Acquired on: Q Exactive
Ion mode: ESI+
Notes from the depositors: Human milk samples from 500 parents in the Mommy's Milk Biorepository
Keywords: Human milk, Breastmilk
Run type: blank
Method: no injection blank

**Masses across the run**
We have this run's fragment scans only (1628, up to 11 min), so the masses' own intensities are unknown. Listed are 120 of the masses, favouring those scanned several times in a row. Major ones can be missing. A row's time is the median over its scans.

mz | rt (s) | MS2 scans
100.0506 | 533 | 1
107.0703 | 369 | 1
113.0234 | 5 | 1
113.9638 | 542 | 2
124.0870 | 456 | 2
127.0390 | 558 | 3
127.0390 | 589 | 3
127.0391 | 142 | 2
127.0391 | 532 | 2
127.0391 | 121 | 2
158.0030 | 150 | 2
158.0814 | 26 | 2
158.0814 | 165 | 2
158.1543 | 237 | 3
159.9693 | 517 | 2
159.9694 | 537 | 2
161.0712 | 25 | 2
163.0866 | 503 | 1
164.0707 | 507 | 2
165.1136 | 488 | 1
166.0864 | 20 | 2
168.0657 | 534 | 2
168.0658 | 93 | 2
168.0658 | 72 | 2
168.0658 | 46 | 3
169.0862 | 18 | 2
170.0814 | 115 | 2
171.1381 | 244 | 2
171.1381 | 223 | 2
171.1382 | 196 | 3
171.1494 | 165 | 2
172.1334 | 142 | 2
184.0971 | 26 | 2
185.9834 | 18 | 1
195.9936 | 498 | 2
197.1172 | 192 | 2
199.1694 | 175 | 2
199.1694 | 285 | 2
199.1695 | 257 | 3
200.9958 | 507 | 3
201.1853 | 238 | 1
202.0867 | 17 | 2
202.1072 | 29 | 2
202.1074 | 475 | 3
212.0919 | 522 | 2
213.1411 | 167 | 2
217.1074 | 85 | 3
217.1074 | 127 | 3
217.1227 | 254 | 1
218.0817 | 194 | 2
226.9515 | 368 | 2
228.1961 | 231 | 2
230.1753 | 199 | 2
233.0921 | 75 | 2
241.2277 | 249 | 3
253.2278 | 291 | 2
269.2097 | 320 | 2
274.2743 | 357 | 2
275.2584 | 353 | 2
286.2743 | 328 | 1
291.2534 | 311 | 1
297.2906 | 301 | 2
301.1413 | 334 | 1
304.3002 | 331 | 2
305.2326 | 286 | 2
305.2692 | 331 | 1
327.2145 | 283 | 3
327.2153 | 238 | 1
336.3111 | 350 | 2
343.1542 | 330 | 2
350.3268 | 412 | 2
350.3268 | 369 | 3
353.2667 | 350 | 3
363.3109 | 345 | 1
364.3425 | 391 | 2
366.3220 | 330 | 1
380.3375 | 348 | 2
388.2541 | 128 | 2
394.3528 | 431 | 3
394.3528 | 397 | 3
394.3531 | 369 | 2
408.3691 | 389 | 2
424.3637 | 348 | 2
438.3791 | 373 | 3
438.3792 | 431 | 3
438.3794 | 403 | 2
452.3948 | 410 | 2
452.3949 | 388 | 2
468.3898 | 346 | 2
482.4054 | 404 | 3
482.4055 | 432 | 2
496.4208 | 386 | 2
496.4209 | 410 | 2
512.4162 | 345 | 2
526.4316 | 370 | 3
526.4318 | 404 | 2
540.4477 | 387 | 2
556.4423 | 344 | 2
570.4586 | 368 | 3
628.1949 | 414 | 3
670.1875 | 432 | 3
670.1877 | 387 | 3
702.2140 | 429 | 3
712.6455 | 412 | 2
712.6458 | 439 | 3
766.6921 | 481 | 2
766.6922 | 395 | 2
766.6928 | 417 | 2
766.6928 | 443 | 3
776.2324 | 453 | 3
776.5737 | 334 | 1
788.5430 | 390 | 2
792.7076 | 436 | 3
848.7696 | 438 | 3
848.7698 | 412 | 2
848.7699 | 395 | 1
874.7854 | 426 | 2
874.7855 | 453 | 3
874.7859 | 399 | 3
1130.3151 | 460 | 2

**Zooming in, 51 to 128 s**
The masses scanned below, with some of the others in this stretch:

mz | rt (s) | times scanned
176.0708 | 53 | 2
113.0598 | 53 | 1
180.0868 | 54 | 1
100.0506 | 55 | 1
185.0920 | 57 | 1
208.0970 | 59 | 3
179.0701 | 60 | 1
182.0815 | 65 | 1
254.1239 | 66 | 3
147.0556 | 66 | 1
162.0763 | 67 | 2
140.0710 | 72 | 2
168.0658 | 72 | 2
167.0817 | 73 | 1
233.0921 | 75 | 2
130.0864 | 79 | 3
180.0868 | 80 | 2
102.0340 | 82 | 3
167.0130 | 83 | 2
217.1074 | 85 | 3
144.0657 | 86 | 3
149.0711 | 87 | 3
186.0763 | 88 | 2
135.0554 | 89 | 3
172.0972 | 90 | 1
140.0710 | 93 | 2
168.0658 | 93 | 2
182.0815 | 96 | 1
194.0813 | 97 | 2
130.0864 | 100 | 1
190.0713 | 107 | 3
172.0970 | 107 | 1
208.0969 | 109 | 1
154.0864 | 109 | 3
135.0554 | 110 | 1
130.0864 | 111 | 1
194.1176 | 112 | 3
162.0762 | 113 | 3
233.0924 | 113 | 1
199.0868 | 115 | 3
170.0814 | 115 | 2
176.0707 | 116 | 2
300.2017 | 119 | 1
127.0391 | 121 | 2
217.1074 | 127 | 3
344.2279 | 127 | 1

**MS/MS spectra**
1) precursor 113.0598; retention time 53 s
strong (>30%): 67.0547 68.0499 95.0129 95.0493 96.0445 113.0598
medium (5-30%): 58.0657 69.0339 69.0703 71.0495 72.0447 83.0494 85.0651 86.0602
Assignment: The ion is C6H9O2+. This ion alone may not settle the call.

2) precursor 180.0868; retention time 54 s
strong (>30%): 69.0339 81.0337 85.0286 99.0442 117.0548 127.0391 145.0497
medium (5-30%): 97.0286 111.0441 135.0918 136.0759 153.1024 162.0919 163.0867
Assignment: The ion is C6H14NO5+. Confidence 1.00.
Peaks: 69.0339 C4H5O+; 81.0337 C5H5O+; 85.0286 C4H5O2+; 97.0286 C5H5O2+; 99.0442 C5H7O2+; 117.0548 C5H9O3+ (loss of CH5NO2); 127.0391 C6H7O3+ (loss of 2 H2O + NH3); 145.0497 C6H9O4+ (loss of H2O + NH3)

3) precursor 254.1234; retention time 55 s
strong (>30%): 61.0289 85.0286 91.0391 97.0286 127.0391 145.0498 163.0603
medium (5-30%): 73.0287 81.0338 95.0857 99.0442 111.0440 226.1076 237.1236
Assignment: Likely formula C9H16O7 ([M+NH4]+, ion C9H20NO7+). Confidence 0.83.
Peaks: 61.0289 C2H5O2+; 73.0287 C3H5O2+; 81.0338 C5H5O+; 85.0286 C4H5O2+; 91.0391 C3H7O3+; 95.0857 C7H11+; 97.0286 C5H5O2+; 99.0442 C5H7O2+; 111.0440 C6H7O2+; 127.0391 C6H7O3+; 145.0498 C6H9O4+; 163.0603 C6H11O5+ (loss of C3H9NO2)
Ranked candidates for C9H16O7 [M+NH4]+: 0.20 2-(hydroxymethyl)-6-(oxiran-2-ylmethoxy)oxane-3,4,5-triol, OCC1OC(OCC2CO2)C(O)C(O)C1O; 0.06 OCC1OC(OC2CC2O)C(O)C(O)C1O; 0.04 CC(=O)COC1OC(CO)C(O)C(O)C1O; 0.70 none of these

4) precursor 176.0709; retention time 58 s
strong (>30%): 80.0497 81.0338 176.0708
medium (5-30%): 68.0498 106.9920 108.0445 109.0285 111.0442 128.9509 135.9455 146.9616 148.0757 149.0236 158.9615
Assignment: The ion is C10H10NO2+. This ion alone may not settle the call. Confidence 0.98.
Peaks: 68.0498 C4H6N+; 80.0497 C5H6N+ (loss of C5H4O2); 81.0338 C5H5O+ (loss of C5H5NO); 108.0445 C6H6NO+ (loss of C4H4O); 109.0285 C6H5O2+ (loss of C4H5N); 111.0442 C6H7O2+ (loss of C4H3N); 148.0757 C9H10NO+ (loss of CO); 176.0708 C10H10NO2+ (precursor)

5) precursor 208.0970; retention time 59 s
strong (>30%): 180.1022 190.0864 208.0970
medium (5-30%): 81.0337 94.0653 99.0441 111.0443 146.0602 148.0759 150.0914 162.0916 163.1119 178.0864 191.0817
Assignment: The ion is C11H14NO3+. Confidence 0.98.
Peaks: 81.0337 C5H5O+; 94.0653 C6H8N+; 99.0441 C5H7O2+; 111.0443 C6H7O2+ (loss of C5H7NO); 146.0602 C9H8NO+ (loss of C2H6O2); 148.0759 C9H10NO+ (loss of C2H4O2); 150.0914 C9H12NO+ (loss of C2H2O2); 162.0916 C10H12NO+ (loss of CH2O2); 178.0864 C10H12NO2+ (loss of CH2O); 180.1022 C10H14NO2+ (loss of CO); 190.0864 C11H12NO2+ (loss of H2O); 208.0970 C11H14NO3+ (precursor)

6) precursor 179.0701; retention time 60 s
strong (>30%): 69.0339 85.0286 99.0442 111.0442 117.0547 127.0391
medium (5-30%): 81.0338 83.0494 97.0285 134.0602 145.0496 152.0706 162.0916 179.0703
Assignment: Level 4: C10H11O3+.
Peaks: 69.0339 C4H5O+; 81.0338 C5H5O+ (loss of C5H6O2); 83.0494 C5H7O+ (loss of C5H4O2); 85.0286 C4H5O2+ (loss of C6H6O); 97.0285 C5H5O2+ (loss of C5H6O); 99.0442 C5H7O2+ (loss of C5H4O); 111.0442 C6H7O2+ (loss of C4H4O); 127.0391 C6H7O3+ (loss of C4H4); 179.0703 C10H11O3+ (precursor)

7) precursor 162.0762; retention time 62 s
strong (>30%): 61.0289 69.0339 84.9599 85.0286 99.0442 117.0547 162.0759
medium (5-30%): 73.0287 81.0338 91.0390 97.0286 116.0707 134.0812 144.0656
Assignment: The ion is C6H12NO4+. Confidence 0.97.
Peaks: 61.0289 C2H5O2+; 69.0339 C4H5O+ (loss of C2H7NO3); 73.0287 C3H5O2+ (loss of C3H7NO2); 81.0338 C5H5O+; 85.0286 C4H5O2+ (loss of C2H7NO2); 91.0390 C3H7O3+ (loss of C3H5NO); 97.0286 C5H5O2+; 99.0442 C5H7O2+ (loss of CH5NO2); 116.0707 C5H10NO2+ (loss of CH2O2); 117.0547 C5H9O3+ (loss of CH3NO); 134.0812 C5H12NO3+ (loss of CO); 144.0656 C6H10NO3+ (loss of H2O); 162.0759 C6H12NO4+ (precursor)

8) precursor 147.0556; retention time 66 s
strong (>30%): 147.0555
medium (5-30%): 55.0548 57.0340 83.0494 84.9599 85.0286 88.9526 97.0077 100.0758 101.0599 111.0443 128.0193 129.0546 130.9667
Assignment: Likely formula C8H6N2O ([M+H]+, ion C8H7N2O+).

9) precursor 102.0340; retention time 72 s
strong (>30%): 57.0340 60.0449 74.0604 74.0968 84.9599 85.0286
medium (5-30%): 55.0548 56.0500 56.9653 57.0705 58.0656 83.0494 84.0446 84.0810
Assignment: No confident formula. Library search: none.

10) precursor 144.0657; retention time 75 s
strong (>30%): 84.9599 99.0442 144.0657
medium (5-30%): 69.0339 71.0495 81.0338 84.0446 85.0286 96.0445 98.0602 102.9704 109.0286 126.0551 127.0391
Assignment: The ion is C6H10NO3+.

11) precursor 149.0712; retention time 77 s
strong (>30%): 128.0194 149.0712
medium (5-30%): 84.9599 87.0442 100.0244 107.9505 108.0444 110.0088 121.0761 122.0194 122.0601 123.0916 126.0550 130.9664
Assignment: The ion is C8H9N2O+.

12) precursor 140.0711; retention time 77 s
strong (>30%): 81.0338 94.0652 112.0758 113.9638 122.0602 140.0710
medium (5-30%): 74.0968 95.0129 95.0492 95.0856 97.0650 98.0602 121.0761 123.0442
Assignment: Likely formula C7H9NO2 ([M+H]+, ion C7H10NO2+). Confidence 0.84.
Peaks: 81.0338 C5H5O+ (loss of C2H5NO); 94.0652 C6H8N+ (loss of CH2O2); 95.0129 C5H3O2+ (loss of C2H7N); 95.0492 C6H7O+ (loss of CH3NO); 97.0650 C6H9O+ (loss of HNCO); 98.0602 C5H8NO+ (loss of C2H2O); 112.0758 C6H10NO+ (loss of CO); 122.0602 C7H8NO+ (loss of H2O); 123.0442 C7H7O2+ (loss of NH3); 140.0710 C7H10NO2+ (precursor)

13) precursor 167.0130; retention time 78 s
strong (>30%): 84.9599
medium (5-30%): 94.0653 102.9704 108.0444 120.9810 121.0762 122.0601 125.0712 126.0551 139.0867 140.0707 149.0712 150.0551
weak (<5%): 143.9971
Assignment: Reads as calcium adduct ion (CaC5H7N2O2+). Confidence 0.65.

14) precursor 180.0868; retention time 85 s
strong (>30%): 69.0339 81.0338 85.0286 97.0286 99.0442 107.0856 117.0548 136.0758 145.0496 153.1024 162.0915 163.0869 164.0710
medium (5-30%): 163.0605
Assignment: The ion is C6H14NO5+. Confidence 1.00.
Peaks: 69.0339 C4H5O+; 81.0338 C5H5O+; 85.0286 C4H5O2+; 97.0286 C5H5O2+; 99.0442 C5H7O2+; 117.0548 C5H9O3+ (loss of CH5NO2); 145.0496 C6H9O4+ (loss of H2O + NH3); 163.0605 C6H11O5+ (loss of NH3)

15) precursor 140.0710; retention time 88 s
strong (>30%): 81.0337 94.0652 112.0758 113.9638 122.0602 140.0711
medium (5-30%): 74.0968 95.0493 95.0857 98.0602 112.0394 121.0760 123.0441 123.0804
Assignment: Likely formula C7H9NO2 ([M+H]+, ion C7H10NO2+). Confidence 0.84.
Peaks: 81.0337 C5H5O+ (loss of C2H5NO); 94.0652 C6H8N+ (loss of CH2O2); 95.0493 C6H7O+ (loss of CH3NO); 98.0602 C5H8NO+ (loss of C2H2O); 112.0394 C5H6NO2+ (loss of C2H4); 112.0758 C6H10NO+ (loss of CO); 122.0602 C7H8NO+ (loss of H2O); 123.0441 C7H7O2+ (loss of NH3); 140.0711 C7H10NO2+ (precursor)

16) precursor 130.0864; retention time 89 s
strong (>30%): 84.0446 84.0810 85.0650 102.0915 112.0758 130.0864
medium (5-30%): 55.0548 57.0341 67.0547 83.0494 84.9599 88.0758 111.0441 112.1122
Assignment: Likely formula C6H11NO2 ([M+H]+, ion C6H12NO2+). Confidence 0.83.
Peaks: 55.0548 C4H7+ (loss of C2H5NO2); 57.0341 C3H5O+ (loss of C3H7NO); 67.0547 C5H7+ (loss of CH5NO2); 83.0494 C5H7O+ (loss of CH5NO); 84.0446 C4H6NO+ (loss of C2H6O); 84.0810 C5H10N+ (loss of CH2O2); 85.0650 C5H9O+ (loss of CH3NO); 88.0758 C4H10NO+ (loss of C2H2O); 102.0915 C5H12NO+ (loss of CO); 112.0758 C6H10NO+ (loss of H2O); 130.0864 C6H12NO2+ (precursor)

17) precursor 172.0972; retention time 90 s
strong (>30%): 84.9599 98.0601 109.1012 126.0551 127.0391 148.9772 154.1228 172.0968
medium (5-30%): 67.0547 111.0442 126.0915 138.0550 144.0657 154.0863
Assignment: The ion is C8H14NO3+. Confidence 1.00.
Peaks: 67.0547 C5H7+; 98.0601 C5H8NO+ (loss of C3H6O2); 111.0442 C6H7O2+ (loss of C2H7NO); 126.0551 C6H8NO2+ (loss of C2H6O); 126.0915 C7H12NO+ (loss of CH2O2); 127.0391 C6H7O3+ (loss of C2H7N); 138.0550 C7H8NO2+; 144.0657 C6H10NO3+ (loss of C2H4); 154.0863 C8H12NO2+ (loss of H2O); 172.0968 C8H14NO3+ (precursor)

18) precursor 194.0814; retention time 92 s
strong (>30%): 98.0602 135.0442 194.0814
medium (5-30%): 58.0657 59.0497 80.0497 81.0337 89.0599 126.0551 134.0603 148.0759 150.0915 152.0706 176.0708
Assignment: The ion is C10H12NO3+. Confidence 0.99.
Peaks: 58.0657 C3H8N+; 59.0497 C3H7O+; 80.0497 C5H6N+; 81.0337 C5H5O+; 89.0599 C4H9O2+; 98.0602 C5H8NO+ (loss of C5H4O2); 126.0551 C6H8NO2+ (loss of C4H4O); 134.0603 C8H8NO+ (loss of C2H4O2); 135.0442 C8H7O2+ (loss of C2H5NO); 148.0759 C9H10NO+ (loss of CH2O2); 150.0915 C9H12NO+ (loss of CO2); 152.0706 C8H10NO2+ (loss of C2H2O); 176.0708 C10H10NO2+ (loss of H2O); 194.0814 C10H12NO3+ (precursor)

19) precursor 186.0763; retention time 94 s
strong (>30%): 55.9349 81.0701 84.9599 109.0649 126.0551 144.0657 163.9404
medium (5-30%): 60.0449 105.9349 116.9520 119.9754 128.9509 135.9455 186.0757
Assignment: The ion is C8H12NO4+. Confidence 0.94.
Peaks: 60.0449 C2H6NO+; 81.0701 C6H9+; 109.0649 C7H9O+ (loss of CH3NO3); 126.0551 C6H8NO2+ (loss of C2H4O2); 144.0657 C6H10NO3+ (loss of C2H2O); 186.0757 C8H12NO4+ (precursor)

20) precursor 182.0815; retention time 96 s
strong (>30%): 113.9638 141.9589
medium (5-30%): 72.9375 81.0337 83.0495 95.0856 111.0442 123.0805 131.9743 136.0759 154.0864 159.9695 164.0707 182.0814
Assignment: Tentative composition C9H12NO3+. Much of the strong signal is not assigned to this ion.

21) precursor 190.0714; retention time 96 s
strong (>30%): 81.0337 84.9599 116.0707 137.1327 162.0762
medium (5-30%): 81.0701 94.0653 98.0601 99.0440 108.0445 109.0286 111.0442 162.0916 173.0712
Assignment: The ion is C7H12NO5+. Confidence 0.99.
Peaks: 81.0337 C5H5O+; 81.0701 C6H9+; 94.0653 C6H8N+ (loss of CH4O5); 98.0601 C5H8NO+ (loss of C2H4O4); 99.0440 C5H7O2+ (loss of C2H5NO3); 108.0445 C6H6NO+; 109.0286 C6H5O2+; 111.0442 C6H7O2+ (loss of CH5NO3); 116.0707 C5H10NO2+ (loss of C2H2O3); 162.0762 C6H12NO4+ (loss of CO)

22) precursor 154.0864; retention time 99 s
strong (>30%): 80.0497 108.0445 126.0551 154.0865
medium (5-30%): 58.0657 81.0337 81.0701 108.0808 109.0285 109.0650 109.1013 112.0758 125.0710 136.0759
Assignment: The ion is C8H12NO2+. Confidence 0.99.
Peaks: 58.0657 C3H8N+ (loss of C5H4O2); 80.0497 C5H6N+ (loss of C3H6O2); 81.0337 C5H5O+ (loss of C3H7NO); 81.0701 C6H9+ (loss of C2H3NO2); 108.0445 C6H6NO+ (loss of C2H6O); 108.0808 C7H10N+ (loss of CH2O2); 109.0285 C6H5O2+ (loss of C2H7N); 109.0650 C7H9O+ (loss of CH3NO); 112.0758 C6H10NO+ (loss of C2H2O); 126.0551 C6H8NO2+ (loss of C2H4); 136.0759 C8H10NO+ (loss of H2O); 154.0865 C8H12NO2+ (precursor)

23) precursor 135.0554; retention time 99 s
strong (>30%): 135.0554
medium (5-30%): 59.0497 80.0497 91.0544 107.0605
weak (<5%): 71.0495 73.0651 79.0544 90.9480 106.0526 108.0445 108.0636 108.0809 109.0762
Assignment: The ion is C7H7N2O+. Confidence 1.00.
Peaks: 79.0544 C6H7+ (loss of CN2O); 80.0497 C5H6N+ (loss of C2HNO); 107.0605 C6H7N2+ (loss of CO); 108.0445 C6H6NO+ (loss of HCN); 135.0554 C7H7N2O+ (precursor)

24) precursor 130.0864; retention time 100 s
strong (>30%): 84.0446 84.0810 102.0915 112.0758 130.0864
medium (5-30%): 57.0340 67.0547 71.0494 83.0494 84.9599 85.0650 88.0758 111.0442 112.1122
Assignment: Likely formula C6H11NO2 ([M+H]+, ion C6H12NO2+). Confidence 0.83.
Peaks: 57.0340 C3H5O+ (loss of C3H7NO); 67.0547 C5H7+ (loss of CH5NO2); 71.0494 C4H7O+ (loss of C2H5NO); 83.0494 C5H7O+ (loss of CH5NO); 84.0446 C4H6NO+ (loss of C2H6O); 84.0810 C5H10N+ (loss of CH2O2); 85.0650 C5H9O+ (loss of CH3NO); 88.0758 C4H10NO+ (loss of C2H2O); 102.0915 C5H12NO+ (loss of CO); 112.0758 C6H10NO+ (loss of H2O); 130.0864 C6H12NO2+ (precursor)

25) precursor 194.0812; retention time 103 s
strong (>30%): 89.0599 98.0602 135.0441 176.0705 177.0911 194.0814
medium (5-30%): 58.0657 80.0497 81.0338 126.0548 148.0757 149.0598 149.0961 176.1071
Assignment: The ion is C10H12NO3+. Confidence 0.99.
Peaks: 58.0657 C3H8N+; 80.0497 C5H6N+; 81.0338 C5H5O+; 89.0599 C4H9O2+; 98.0602 C5H8NO+ (loss of C5H4O2); 126.0548 C6H8NO2+ (loss of C4H4O); 135.0441 C8H7O2+ (loss of C2H5NO); 148.0757 C9H10NO+ (loss of CH2O2); 149.0598 C9H9O2+ (loss of CH3NO); 176.0705 C10H10NO2+ (loss of H2O); 194.0814 C10H12NO3+ (precursor)

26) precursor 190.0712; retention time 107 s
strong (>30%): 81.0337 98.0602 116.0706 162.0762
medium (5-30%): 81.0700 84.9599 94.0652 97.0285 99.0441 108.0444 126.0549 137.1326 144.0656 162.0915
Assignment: The ion is C7H12NO5+. Confidence 0.99.
Peaks: 81.0337 C5H5O+; 81.0700 C6H9+; 94.0652 C6H8N+ (loss of CH4O5); 97.0285 C5H5O2+ (loss of C2H7NO3); 98.0602 C5H8NO+ (loss of C2H4O4); 99.0441 C5H7O2+ (loss of C2H5NO3); 108.0444 C6H6NO+; 116.0706 C5H10NO2+ (loss of C2H2O3); 126.0549 C6H8NO2+ (loss of CH2O2 + H2O); 144.0656 C6H10NO3+ (loss of CH2O2); 162.0762 C6H12NO4+ (loss of CO)

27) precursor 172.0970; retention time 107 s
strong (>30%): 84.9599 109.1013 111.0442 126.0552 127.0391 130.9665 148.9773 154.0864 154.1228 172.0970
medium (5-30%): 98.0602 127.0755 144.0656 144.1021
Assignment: The ion is C8H14NO3+. Confidence 1.00.
Peaks: 98.0602 C5H8NO+ (loss of C3H6O2); 111.0442 C6H7O2+ (loss of C2H7NO); 126.0552 C6H8NO2+ (loss of C2H6O); 127.0391 C6H7O3+ (loss of C2H7N); 127.0755 C7H11O2+ (loss of CH3NO); 144.0656 C6H10NO3+ (loss of C2H4); 144.1021 C7H14NO2+ (loss of CO); 154.0864 C8H12NO2+ (loss of H2O); 172.0970 C8H14NO3+ (precursor)

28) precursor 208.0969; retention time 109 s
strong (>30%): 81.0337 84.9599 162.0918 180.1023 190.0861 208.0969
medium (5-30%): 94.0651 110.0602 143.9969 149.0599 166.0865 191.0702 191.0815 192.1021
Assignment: The ion is C11H14NO3+. Confidence 0.97.
Peaks: 81.0337 C5H5O+; 94.0651 C6H8N+; 110.0602 C6H8NO+ (loss of C5H6O2); 149.0599 C9H9O2+ (loss of C2H5NO); 162.0918 C10H12NO+ (loss of CH2O2); 166.0865 C9H12NO2+ (loss of C2H2O); 180.1023 C10H14NO2+ (loss of CO); 190.0861 C11H12NO2+ (loss of H2O); 191.0702 C11H11O3+ (loss of NH3); 208.0969 C11H14NO3+ (precursor)

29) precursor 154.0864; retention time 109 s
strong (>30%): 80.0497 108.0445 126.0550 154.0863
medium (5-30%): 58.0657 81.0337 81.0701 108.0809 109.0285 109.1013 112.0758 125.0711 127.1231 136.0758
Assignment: The ion is C8H12NO2+. Confidence 0.99.
Peaks: 58.0657 C3H8N+ (loss of C5H4O2); 80.0497 C5H6N+ (loss of C3H6O2); 81.0337 C5H5O+ (loss of C3H7NO); 81.0701 C6H9+ (loss of C2H3NO2); 108.0445 C6H6NO+ (loss of C2H6O); 108.0809 C7H10N+ (loss of CH2O2); 109.0285 C6H5O2+ (loss of C2H7N); 112.0758 C6H10NO+ (loss of C2H2O); 126.0550 C6H8NO2+ (loss of C2H4); 136.0758 C8H10NO+ (loss of H2O); 154.0863 C8H12NO2+ (precursor)

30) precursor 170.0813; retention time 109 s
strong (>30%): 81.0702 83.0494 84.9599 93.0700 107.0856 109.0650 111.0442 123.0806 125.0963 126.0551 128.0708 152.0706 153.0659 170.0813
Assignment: The ion is C8H12NO3+. Confidence 1.00.
Peaks: 81.0702 C6H9+ (loss of C2H3NO3); 83.0494 C5H7O+ (loss of C3H5NO2); 93.0700 C7H9+ (loss of CH3NO3); 109.0650 C7H9O+ (loss of CH3NO2); 111.0442 C6H7O2+ (loss of C2H5NO); 126.0551 C6H8NO2+ (loss of C2H4O); 128.0708 C6H10NO2+ (loss of C2H2O); 152.0706 C8H10NO2+ (loss of H2O); 170.0813 C8H12NO3+ (precursor)

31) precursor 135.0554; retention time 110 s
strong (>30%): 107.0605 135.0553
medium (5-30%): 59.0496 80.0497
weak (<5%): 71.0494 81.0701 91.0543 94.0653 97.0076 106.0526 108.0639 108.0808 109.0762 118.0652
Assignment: The ion is C7H7N2O+. Confidence 1.00.
Peaks: 80.0497 C5H6N+ (loss of C2HNO); 107.0605 C6H7N2+ (loss of CO); 135.0553 C7H7N2O+ (precursor)

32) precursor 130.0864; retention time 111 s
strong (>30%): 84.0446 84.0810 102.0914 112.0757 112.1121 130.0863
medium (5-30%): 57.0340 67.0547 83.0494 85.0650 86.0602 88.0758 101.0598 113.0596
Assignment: The ion is C6H12NO2+. Confidence 0.98.
Peaks: 57.0340 C3H5O+ (loss of C3H7NO); 67.0547 C5H7+ (loss of CH5NO2); 83.0494 C5H7O+ (loss of CH5NO); 84.0446 C4H6NO+ (loss of C2H6O); 84.0810 C5H10N+ (loss of CH2O2); 85.0650 C5H9O+ (loss of CH3NO); 86.0602 C4H8NO+ (loss of C2H4O); 88.0758 C4H10NO+ (loss of C2H2O); 101.0598 C5H9O2+ (loss of CH3N); 102.0914 C5H12NO+ (loss of CO); 112.0757 C6H10NO+ (loss of H2O); 113.0596 C6H9O2+ (loss of NH3); 130.0863 C6H12NO2+ (precursor)

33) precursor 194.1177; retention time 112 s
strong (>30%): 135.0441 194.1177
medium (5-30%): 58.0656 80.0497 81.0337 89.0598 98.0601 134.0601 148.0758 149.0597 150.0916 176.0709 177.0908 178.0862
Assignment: The ion is C11H16NO2+. Confidence 0.99.
Peaks: 58.0656 C3H8N+; 80.0497 C5H6N+; 81.0337 C5H5O+; 98.0601 C5H8NO+ (loss of C6H8O); 134.0601 C8H8NO+ (loss of C3H8O); 135.0441 C8H7O2+ (loss of C3H9N); 148.0758 C9H10NO+ (loss of C2H6O); 149.0597 C9H9O2+ (loss of C2H7N); 150.0916 C9H12NO+ (loss of C2H4O); 177.0908 C11H13O2+ (loss of NH3); 178.0862 C10H12NO2+ (loss of CH4); 194.1177 C11H16NO2+ (precursor)
Ranked candidates: 0.21 (3-carboxyphenyl)methyl-trimethylazanium, C[N+](C)(C)Cc1cccc(C(=O)O)c1 as [M]+; 0.15 (4-carboxyphenyl)methyl-trimethylazanium, C[N+](C)(C)Cc1ccc(C(=O)O)cc1 as [M]+; 0.08 1,3-Benzodioxolylbutanamine, CCC(N)Cc1ccc2c(c1)OCO2 as [M+H]+; 0.03 C[N+](C)(C)Cc1ccc2c(c1)OCO2 as [M]+ (in silico); 0.53 none of these

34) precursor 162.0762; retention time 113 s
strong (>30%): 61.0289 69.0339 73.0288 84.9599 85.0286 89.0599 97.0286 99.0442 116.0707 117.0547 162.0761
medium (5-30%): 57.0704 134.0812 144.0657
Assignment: Formula only (level 4): ion C6H12NO4+; adduct uncertain.
Peaks: 57.0704 C4H9+; 61.0289 C2H5O2+; 69.0339 C4H5O+ (loss of C2H7NO3); 73.0288 C3H5O2+ (loss of C3H7NO2); 85.0286 C4H5O2+ (loss of C2H7NO2); 89.0599 C4H9O2+ (loss of C2H3NO2); 97.0286 C5H5O2+; 99.0442 C5H7O2+ (loss of CH5NO2); 116.0707 C5H10NO2+ (loss of CH2O2); 117.0547 C5H9O3+ (loss of CH3NO); 134.0812 C5H12NO3+ (loss of CO); 144.0657 C6H10NO3+ (loss of H2O); 162.0761 C6H12NO4+ (precursor)

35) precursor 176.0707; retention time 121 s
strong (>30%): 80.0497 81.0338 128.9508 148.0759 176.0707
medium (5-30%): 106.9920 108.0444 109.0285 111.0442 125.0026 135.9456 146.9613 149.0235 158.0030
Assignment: Tentative composition C10H10NO2+. Confidence 0.64.
Peaks: 80.0497 C5H6N+ (loss of C5H4O2); 81.0338 C5H5O+ (loss of C5H5NO); 108.0444 C6H6NO+ (loss of C4H4O); 109.0285 C6H5O2+ (loss of C4H5N); 111.0442 C6H7O2+ (loss of C4H3N); 148.0759 C9H10NO+ (loss of CO); 176.0707 C10H10NO2+ (precursor)

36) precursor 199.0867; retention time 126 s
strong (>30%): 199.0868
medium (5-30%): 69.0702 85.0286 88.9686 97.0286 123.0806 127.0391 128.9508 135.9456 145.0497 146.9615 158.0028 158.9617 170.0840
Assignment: Low-mass fragments fit 123.0806 C8H11O+, 69.0702 C5H9+. No confident formula. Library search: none.

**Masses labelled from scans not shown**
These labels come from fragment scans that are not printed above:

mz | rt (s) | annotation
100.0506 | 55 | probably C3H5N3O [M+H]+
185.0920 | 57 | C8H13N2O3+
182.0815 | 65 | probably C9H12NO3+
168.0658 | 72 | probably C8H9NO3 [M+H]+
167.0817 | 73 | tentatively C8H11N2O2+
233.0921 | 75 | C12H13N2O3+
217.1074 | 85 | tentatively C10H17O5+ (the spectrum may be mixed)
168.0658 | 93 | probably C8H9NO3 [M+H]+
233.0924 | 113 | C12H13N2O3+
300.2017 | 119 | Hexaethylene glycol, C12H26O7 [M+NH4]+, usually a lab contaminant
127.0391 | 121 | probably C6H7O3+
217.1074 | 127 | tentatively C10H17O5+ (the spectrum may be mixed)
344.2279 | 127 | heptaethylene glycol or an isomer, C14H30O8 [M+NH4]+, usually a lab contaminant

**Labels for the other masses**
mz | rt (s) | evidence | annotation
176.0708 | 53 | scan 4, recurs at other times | probably C10H10NO2+ (perhaps background, or a peak's tail)
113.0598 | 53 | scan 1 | probably C6H9O2+
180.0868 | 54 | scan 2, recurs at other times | C6H14NO5+ (perhaps background, or a peak's tail)
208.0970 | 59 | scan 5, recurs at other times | C11H14NO3+ (perhaps background, or a peak's tail)
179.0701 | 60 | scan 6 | C10H11O3+
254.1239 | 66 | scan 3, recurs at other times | probably C9H16O7 [M+NH4]+ (perhaps background, or a peak's tail)
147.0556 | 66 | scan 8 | probably C8H6N2O [M+H]+
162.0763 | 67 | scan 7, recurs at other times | C6H12NO4+ (perhaps background, or a peak's tail)
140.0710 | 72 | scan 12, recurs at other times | probably C7H9NO2 [M+H]+ (perhaps background, or a peak's tail)
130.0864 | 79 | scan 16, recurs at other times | probably C6H11NO2 [M+H]+ (perhaps background, or a peak's tail)
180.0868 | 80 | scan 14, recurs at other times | C6H14NO5+ (perhaps background, or a peak's tail)
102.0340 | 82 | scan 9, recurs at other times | unknown (perhaps background, or a peak's tail)
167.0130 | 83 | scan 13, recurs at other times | probably a calcium adduct ion (perhaps background, or a peak's tail)
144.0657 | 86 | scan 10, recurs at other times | probably C6H10NO3+ (perhaps background, or a peak's tail)
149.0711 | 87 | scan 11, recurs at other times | probably C8H9N2O+ (perhaps background, or a peak's tail)
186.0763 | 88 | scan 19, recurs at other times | C8H12NO4+ (perhaps background, or a peak's tail)
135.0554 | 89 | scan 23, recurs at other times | C7H7N2O+ (perhaps background, or a peak's tail)
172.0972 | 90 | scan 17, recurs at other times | C8H14NO3+ (perhaps background, or a peak's tail)
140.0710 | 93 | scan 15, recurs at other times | probably C7H9NO2 [M+H]+ (perhaps background, or a peak's tail)
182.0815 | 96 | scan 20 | tentatively C9H12NO3+ (the spectrum may be mixed)
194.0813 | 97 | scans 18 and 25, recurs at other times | C10H12NO3+ (perhaps background, or a peak's tail)
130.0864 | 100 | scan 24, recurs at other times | probably C6H11NO2 [M+H]+ (perhaps background, or a peak's tail)
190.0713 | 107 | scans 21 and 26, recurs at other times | C7H12NO5+ (perhaps background, or a peak's tail)
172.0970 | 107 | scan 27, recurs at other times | C8H14NO3+ (perhaps background, or a peak's tail)
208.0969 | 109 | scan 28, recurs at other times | C11H14NO3+ (perhaps background, or a peak's tail)
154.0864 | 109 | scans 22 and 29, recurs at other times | C8H12NO2+ (perhaps background, or a peak's tail)
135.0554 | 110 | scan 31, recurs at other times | C7H7N2O+ (perhaps background, or a peak's tail)
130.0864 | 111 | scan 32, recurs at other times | C6H12NO2+ (perhaps background, or a peak's tail)
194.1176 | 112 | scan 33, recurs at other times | C11H16NO2+ (perhaps background, or a peak's tail)
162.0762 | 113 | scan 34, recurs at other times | C6H12NO4+ (perhaps background, or a peak's tail)
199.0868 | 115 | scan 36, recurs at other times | unknown (perhaps background, or a peak's tail)
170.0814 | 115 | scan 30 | C8H12NO3+
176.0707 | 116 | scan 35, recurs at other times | tentatively C10H10NO2+ (perhaps background, or a peak's tail)